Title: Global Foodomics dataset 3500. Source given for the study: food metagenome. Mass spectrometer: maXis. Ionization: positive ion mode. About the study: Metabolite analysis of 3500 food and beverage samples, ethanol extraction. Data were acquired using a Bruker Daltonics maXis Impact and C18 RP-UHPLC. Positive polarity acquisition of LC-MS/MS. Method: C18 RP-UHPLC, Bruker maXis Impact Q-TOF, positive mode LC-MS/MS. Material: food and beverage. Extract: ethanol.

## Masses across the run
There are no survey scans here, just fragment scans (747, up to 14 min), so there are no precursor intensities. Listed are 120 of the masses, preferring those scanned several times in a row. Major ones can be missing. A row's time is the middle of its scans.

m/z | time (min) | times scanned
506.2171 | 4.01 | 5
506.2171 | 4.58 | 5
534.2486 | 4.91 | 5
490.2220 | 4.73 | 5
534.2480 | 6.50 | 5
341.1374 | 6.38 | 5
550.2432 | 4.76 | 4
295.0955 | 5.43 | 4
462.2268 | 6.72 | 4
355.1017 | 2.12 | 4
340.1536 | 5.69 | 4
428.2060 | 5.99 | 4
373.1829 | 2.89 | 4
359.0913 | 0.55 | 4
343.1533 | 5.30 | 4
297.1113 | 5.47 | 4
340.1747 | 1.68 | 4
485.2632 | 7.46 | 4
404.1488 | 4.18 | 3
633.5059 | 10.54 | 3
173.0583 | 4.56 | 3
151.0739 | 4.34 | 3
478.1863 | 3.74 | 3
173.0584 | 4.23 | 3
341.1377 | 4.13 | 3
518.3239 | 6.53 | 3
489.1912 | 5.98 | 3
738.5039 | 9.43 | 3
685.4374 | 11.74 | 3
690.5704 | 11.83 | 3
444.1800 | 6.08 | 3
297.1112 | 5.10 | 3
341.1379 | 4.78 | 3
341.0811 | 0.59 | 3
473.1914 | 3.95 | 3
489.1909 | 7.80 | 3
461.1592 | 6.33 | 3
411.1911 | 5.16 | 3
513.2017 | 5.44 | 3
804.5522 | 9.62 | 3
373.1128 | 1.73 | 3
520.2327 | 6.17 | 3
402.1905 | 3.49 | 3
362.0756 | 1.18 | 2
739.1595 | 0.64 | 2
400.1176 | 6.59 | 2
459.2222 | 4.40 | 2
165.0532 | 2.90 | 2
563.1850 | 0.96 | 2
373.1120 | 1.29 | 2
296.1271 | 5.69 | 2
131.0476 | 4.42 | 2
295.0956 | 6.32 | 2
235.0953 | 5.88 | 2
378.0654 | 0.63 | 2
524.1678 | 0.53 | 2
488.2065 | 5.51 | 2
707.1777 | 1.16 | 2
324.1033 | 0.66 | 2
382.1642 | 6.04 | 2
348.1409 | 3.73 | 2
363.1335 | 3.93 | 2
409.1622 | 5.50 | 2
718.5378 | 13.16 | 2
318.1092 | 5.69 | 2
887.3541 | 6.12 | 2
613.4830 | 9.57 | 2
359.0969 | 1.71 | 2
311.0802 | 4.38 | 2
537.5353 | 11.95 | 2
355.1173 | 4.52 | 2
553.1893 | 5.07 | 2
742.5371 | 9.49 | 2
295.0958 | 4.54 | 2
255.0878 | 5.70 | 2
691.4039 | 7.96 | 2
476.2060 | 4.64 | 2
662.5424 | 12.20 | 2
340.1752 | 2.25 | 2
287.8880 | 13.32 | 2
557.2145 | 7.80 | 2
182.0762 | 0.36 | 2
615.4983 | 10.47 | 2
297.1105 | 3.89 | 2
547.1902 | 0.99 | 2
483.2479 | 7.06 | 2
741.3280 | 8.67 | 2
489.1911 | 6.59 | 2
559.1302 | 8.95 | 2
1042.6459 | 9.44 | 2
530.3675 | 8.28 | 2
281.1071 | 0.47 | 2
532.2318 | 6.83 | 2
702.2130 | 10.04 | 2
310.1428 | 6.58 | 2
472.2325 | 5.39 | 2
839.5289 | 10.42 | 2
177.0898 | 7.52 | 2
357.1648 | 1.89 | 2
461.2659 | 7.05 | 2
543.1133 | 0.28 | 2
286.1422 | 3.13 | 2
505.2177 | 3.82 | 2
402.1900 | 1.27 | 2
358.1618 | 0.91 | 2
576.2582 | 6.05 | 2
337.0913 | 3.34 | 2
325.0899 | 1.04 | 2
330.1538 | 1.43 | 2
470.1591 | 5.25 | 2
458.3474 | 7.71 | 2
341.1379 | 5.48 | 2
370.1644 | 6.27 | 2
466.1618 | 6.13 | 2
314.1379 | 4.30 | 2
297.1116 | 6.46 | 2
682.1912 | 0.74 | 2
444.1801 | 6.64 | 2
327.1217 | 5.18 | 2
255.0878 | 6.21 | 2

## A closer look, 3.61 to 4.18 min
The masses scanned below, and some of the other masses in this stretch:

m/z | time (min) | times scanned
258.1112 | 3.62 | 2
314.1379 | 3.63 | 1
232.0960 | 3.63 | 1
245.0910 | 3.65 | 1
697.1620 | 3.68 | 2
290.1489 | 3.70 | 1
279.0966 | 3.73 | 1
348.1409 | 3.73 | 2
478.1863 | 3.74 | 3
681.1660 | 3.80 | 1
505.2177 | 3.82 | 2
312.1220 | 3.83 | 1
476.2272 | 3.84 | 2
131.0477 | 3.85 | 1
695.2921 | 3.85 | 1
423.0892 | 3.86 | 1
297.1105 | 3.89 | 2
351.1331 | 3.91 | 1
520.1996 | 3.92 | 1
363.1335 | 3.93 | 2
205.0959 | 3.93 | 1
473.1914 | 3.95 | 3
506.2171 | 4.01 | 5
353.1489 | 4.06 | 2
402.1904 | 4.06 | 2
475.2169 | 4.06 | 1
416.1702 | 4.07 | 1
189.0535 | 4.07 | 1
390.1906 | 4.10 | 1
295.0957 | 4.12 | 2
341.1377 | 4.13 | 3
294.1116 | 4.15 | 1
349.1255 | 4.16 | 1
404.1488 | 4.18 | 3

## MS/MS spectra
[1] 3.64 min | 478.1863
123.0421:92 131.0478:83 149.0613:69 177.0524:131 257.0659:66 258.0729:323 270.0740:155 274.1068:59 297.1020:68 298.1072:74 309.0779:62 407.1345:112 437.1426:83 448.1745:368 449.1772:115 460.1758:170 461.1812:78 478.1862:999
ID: Ion C27H28NO7+, likely [M+H]+ of C27H27NO7; structure open. A better scan would help confirm this.
Peak assignments: 177.0524 C10H9O3+; 258.0729 C14H12NO4+; 270.0740 C15H12NO4+; 274.1068 C15H16NO4+; 298.1072 C17H16NO4+; 448.1745 C26H26NO6+; 460.1758 C27H26NO6+; 478.1862 precursor

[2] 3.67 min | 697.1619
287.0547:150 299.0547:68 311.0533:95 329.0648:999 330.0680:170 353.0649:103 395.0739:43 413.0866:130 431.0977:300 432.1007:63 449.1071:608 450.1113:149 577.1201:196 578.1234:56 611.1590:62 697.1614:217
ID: Ion C30H33O19+, likely [M+H]+ of C30H32O19; structure open. Class: Flavonoids.
Peak assignments: 311.0533 C17H11O6+; 611.1590 C27H31O16+; 697.1614 precursor
Possible structures for C30H32O19 [M+H]+ (probability): O=C(O)CC(=O)OCC1OC(OC2C(c3c(O)cc(O)c4c(=O)cc(-c5ccc(O)c(O)c5)oc34)OC(CO)C(O)C2O)C(O)C(O)C1O (in silico) (15%); none of these (85%)

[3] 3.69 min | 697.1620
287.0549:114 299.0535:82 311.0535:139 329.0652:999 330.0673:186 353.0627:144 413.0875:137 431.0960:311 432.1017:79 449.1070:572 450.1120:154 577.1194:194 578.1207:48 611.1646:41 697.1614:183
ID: Ion C30H33O19+, likely [M+H]+ of C30H32O19; structure open. Class: Flavonoids.
Peak assignments: 299.0535 C16H11O6+; 311.0535 C17H11O6+; 353.0627 C19H13O7+; 413.0875 C14H21O14+; 577.1194 C26H25O15+; 697.1614 precursor
Possible structures for C30H32O19 [M+H]+ (probability): O=C(O)CC(=O)OCC1OC(OC2C(c3c(O)cc(O)c4c(=O)cc(-c5ccc(O)c(O)c5)oc34)OC(CO)C(O)C2O)C(O)C(O)C1O (in silico) (15%); none of these (85%)

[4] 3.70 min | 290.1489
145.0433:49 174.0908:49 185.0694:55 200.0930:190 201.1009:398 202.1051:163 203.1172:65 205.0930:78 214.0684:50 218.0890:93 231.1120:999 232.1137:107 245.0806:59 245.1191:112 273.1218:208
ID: Best ion formula, uncertain: C15H20N3O3+.
Peak assignments: 174.0908 C11H12NO+; 185.0694 C11H9N2O+; 201.1009 C12H13N2O+; 203.1172 C12H15N2O+; 205.0930 C11H13N2O2+; 218.0890 C11H12N3O2+; 231.1120 C13H15N2O2+; 273.1218 C15H17N2O3+

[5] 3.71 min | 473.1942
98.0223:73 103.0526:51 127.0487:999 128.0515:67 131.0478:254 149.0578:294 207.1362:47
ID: Best ion formula, uncertain: C22H33O11+. A better scan would help confirm this. Much of the strong signal is not assigned to this ion.

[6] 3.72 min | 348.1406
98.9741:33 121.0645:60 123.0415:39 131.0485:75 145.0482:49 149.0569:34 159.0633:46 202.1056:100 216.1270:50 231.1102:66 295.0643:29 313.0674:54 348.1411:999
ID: Best ion formula, uncertain: C19H18N5O2+. A better scan would help confirm this.
Peak assignments: 121.0645 C8H9O+; 145.0482 C7H5N4+; 159.0633 C8H7N4+; 202.1056 C10H12N5+; 231.1102 C13H15N2O2+; 348.1411 precursor

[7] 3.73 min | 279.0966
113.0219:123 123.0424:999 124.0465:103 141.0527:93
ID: Formula candidates: C13H15N2O5+, score 0.74. The first would be C13H14N2O5 as [M+H]+. If C13H15N2O5+: peaks explained: 141.0527 C7H9O3+, 113.0219 C5H5O3+.

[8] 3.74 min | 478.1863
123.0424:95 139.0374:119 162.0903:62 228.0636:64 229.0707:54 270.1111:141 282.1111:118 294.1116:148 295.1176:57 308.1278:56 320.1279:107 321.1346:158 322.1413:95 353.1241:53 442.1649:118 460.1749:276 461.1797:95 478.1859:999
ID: Ion C27H28NO7+, likely [M+H]+ of C27H27NO7; structure open.
Peak assignments: 139.0374 C7H7O3+; 162.0903 C10H12NO+; 228.0636 C13H10NO3+; 270.1111 C16H16NO3+; 282.1111 C17H16NO3+; 294.1116 C18H16NO3+; 308.1278 C19H18NO3+; 320.1279 C20H18NO3+; 322.1413 C20H20NO3+; 442.1649 C27H24NO5+; 460.1749 C27H26NO6+; 478.1859 precursor

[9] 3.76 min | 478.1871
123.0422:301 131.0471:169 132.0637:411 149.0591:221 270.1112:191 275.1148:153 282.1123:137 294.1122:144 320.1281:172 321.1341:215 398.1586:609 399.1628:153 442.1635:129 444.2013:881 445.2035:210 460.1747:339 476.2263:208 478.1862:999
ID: Ion C27H28NO7+, likely [M+H]+ of C27H27NO7; structure open. A better scan would help confirm this.
Peak assignments: 132.0637 C5H10NO3+; 149.0591 C9H9O2+; 270.1112 C16H16NO3+; 282.1123 C17H16NO3+; 294.1122 C18H16NO3+; 320.1281 C20H18NO3+; 398.1586 C22H24NO6+; 442.1635 C27H24NO5+; 460.1747 C27H26NO6+; 478.1862 precursor

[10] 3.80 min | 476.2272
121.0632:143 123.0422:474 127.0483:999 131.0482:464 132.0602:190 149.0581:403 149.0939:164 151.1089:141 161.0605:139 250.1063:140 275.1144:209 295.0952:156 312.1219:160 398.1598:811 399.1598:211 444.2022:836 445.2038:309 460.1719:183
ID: Neutral losses: CH4O to 444.2022.

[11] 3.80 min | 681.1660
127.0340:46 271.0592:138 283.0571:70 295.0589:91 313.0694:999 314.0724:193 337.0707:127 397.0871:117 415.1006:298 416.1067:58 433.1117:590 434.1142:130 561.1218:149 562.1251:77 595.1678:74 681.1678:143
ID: Ion C30H33O18+, likely [M+H]+ of C30H32O18; structure open.
Peak assignments: 271.0592 C15H11O5+; 283.0571 C16H11O5+; 295.0589 C17H11O5+; 397.0871 C21H17O8+; 561.1218 C26H25O14+
Possible structures for C30H32O18 [M+H]+ (probability): O=C(O)CC(=O)OCC1OC(OC2C(c3c(O)cc(O)c4c(=O)cc(-c5ccc(O)cc5)oc34)OC(CO)C(O)C2O)C(O)C(O)C1O (in silico) (15%); O=C(O)CC(=O)OCC1OC(Oc2cc(O)c3c(=O)c(-c4ccc(O)cc4)coc3c2C2OC(CO)C(O)C(O)C2O)C(O)C(O)C1O (4%); none of these (81%)

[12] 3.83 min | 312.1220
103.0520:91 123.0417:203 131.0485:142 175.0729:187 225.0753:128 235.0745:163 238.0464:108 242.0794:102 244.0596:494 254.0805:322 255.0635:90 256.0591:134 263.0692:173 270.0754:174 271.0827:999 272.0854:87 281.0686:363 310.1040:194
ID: The ion is C18H18NO4+. A better scan would help confirm this.
Peak assignments: 103.0520 C8H7+; 175.0729 C11H11O2+; 235.0745 C16H11O2+; 238.0464 C14H8NO3+; 242.0794 C14H12NO3+; 244.0596 C13H10NO4+; 254.0805 C15H12NO3+; 255.0635 C15H11O4+; 256.0591 C14H10NO4+; 263.0692 C17H11O3+; 270.0754 C15H12NO4+

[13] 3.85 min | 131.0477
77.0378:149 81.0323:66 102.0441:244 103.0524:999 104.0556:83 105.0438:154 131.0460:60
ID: The ion is C9H7O+.
Peak assignments: 77.0378 C6H5+; 81.0323 C5H5O+; 103.0524 C8H7+

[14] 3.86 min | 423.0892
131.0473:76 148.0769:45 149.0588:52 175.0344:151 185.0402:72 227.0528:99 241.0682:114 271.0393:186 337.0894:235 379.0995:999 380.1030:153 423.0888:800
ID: Ion C17H20NaO11+, likely [M+Na]+ of C17H20O11; structure open. Class: Organooxygen compounds.
Peak assignments: 149.0588 C9H9O2+; 175.0344 C8H8NaO3+; 185.0402 C6H10NaO5+; 379.0995 C16H20NaO9+; 423.0888 precursor
Possible structures for C17H20O11 [M+Na]+ (probability): COC(=O)c1ccccc1OC1OC(COC(=O)CC(=O)O)C(O)C(O)C1O (in silico) (21%); none of these (79%)

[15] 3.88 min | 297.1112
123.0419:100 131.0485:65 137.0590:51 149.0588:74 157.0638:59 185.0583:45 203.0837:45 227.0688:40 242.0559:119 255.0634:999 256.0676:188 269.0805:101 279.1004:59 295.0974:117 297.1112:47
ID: The ion is C18H17O4+.
Peak assignments: 137.0590 C8H9O2+; 149.0588 C9H9O2+; 157.0638 C11H9O+; 185.0583 C12H9O2+; 203.0837 C16H11+; 227.0688 C14H11O3+; 255.0634 C15H11O4+; 269.0805 C16H13O4+; 279.1004 C18H15O3+; 297.1112 precursor

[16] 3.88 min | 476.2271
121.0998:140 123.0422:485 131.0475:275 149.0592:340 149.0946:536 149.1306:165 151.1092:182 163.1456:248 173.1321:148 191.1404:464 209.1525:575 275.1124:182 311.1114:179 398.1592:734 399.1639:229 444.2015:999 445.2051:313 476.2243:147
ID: Neutral losses: CH4O to 444.2015. Formula candidates: C25H34NO8+, score 0.21.

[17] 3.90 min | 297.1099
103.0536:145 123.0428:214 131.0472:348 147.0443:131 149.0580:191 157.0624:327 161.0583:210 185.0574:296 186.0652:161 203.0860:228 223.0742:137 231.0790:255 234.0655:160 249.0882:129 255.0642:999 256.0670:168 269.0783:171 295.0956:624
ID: The ion is C18H17O4+.
Peak assignments: 103.0536 C8H7+; 147.0443 C9H7O2+; 149.0580 C9H9O2+; 157.0624 C11H9O+; 161.0583 C10H9O2+; 185.0574 C12H9O2+; 223.0742 C15H11O2+; 231.0790 C17H11O+; 249.0882 C17H13O2+; 255.0642 C15H11O4+; 269.0783 C16H13O4+

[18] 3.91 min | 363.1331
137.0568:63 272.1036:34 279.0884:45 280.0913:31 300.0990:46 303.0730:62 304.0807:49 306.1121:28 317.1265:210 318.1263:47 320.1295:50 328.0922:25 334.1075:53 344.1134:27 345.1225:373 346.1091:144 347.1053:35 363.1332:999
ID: Neutral losses: H2O to 345.1225, CH2O2 to 317.1265. Formula candidates: C18H23N2O4S+, score 0.26.

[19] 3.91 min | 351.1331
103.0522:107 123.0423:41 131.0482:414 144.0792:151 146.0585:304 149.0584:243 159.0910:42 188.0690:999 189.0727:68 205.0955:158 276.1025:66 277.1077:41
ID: Ion C20H19N2O4+, likely [M+H]+ of C20H18N2O4; structure open.
Peak assignments: 103.0522 C8H7+; 144.0792 C10H10N+; 146.0585 C9H8NO+; 149.0584 C9H9O2+; 159.0910 C10H11N2+; 188.0690 C11H10NO2+; 205.0955 C11H13N2O2+

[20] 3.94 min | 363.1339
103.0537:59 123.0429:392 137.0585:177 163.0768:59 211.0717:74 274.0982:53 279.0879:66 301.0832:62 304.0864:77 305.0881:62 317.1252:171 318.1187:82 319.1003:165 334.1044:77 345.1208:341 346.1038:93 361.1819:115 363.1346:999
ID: Best ion formula, uncertain: C21H19N2O4+.
Peak assignments: 103.0537 C8H7+; 137.0585 C8H9O2+; 211.0717 C14H11O2+; 279.0879 C20H11N2+; 301.0832 C20H13O3+; 305.0881 C18H13N2O3+; 317.1252 C20H17N2O2+; 334.1044 C20H16NO4+; 345.1208 C21H17N2O3+; 346.1038 C21H16NO4+

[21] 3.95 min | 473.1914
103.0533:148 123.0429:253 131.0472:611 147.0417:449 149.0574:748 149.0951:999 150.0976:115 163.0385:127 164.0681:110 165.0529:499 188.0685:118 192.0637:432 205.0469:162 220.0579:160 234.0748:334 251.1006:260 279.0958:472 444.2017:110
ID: Unassigned.

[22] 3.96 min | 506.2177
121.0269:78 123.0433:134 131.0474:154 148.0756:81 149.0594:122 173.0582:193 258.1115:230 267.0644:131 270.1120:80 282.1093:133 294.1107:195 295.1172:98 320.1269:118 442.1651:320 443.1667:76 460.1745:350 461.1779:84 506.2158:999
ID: Neutral losses: C2H6O to 460.1745. Formula candidates: C26H36NO7S+, score 0.21.

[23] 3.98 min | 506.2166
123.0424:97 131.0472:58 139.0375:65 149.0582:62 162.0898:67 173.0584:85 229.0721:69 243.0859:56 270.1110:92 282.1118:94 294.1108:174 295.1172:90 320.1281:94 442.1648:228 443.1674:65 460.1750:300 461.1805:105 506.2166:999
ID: Best ion formula, uncertain: C29H32NO7+.
Peak assignments: 139.0375 C7H7O3+; 149.0582 C9H9O2+; 162.0898 C10H12NO+; 173.0584 C11H9O2+; 270.1110 C16H16NO3+; 282.1118 C17H16NO3+; 294.1108 C18H16NO3+; 320.1281 C20H18NO3+; 442.1648 C27H24NO5+; 460.1750 C27H26NO6+; 506.2166 precursor

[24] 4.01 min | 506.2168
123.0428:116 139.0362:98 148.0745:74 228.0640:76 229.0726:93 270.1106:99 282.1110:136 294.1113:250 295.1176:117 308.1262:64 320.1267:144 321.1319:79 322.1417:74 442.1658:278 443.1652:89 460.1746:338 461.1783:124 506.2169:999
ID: Best ion formula, uncertain: C29H32NO7+.
Peak assignments: 139.0362 C7H7O3+; 148.0745 C9H10NO+; 228.0640 C13H10NO3+; 270.1106 C16H16NO3+; 282.1110 C17H16NO3+; 294.1113 C18H16NO3+; 308.1262 C19H18NO3+; 320.1267 C20H18NO3+; 321.1319 C17H21O6+; 322.1417 C20H20NO3+; 460.1746 C27H26NO6+; 506.2169 precursor

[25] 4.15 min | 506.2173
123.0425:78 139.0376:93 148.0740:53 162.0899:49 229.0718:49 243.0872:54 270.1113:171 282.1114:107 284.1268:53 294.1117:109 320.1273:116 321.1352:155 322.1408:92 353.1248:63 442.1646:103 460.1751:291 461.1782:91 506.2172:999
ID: Best ion formula, uncertain: C29H32NO7+.
Peak assignments: 139.0376 C7H7O3+; 148.0740 C9H10NO+; 162.0899 C10H12NO+; 270.1113 C16H16NO3+; 282.1114 C17H16NO3+; 284.1268 C17H18NO3+; 294.1117 C18H16NO3+; 320.1273 C20H18NO3+; 322.1408 C20H20NO3+; 442.1646 C27H24NO5+; 460.1751 C27H26NO6+; 506.2172 precursor

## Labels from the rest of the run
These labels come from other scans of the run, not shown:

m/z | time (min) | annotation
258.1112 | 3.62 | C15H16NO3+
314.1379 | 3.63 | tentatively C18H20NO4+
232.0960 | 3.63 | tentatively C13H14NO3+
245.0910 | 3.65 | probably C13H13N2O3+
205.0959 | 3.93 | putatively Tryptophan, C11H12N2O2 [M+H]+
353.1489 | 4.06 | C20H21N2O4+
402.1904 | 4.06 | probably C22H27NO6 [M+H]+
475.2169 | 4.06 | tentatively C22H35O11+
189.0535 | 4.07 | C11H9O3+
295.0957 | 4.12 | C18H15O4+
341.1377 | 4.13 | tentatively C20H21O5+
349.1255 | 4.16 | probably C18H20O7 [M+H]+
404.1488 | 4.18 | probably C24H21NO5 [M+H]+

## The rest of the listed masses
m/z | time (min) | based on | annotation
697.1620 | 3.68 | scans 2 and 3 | probably C30H32O19 [M+H]+
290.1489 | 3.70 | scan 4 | tentatively C15H20N3O3+
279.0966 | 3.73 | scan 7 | not assigned
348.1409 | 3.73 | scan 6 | tentatively C19H18N5O2+
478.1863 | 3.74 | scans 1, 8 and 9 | probably C27H27NO7 [M+H]+
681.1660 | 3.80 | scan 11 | probably C30H32O18 [M+H]+
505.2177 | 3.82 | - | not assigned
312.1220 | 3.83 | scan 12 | probably C18H18NO4+
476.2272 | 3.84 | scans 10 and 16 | not assigned
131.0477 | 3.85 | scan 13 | C9H7O+
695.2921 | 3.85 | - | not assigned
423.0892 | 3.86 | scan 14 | probably C17H20O11 [M+Na]+
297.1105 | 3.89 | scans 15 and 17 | C18H17O4+
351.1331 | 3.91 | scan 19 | probably C20H18N2O4 [M+H]+
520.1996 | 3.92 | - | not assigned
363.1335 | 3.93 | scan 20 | tentatively C21H19N2O4+
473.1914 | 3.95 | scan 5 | tentatively C22H33O11+ (the spectrum may be mixed)
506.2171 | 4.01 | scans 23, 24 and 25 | tentatively C29H32NO7+
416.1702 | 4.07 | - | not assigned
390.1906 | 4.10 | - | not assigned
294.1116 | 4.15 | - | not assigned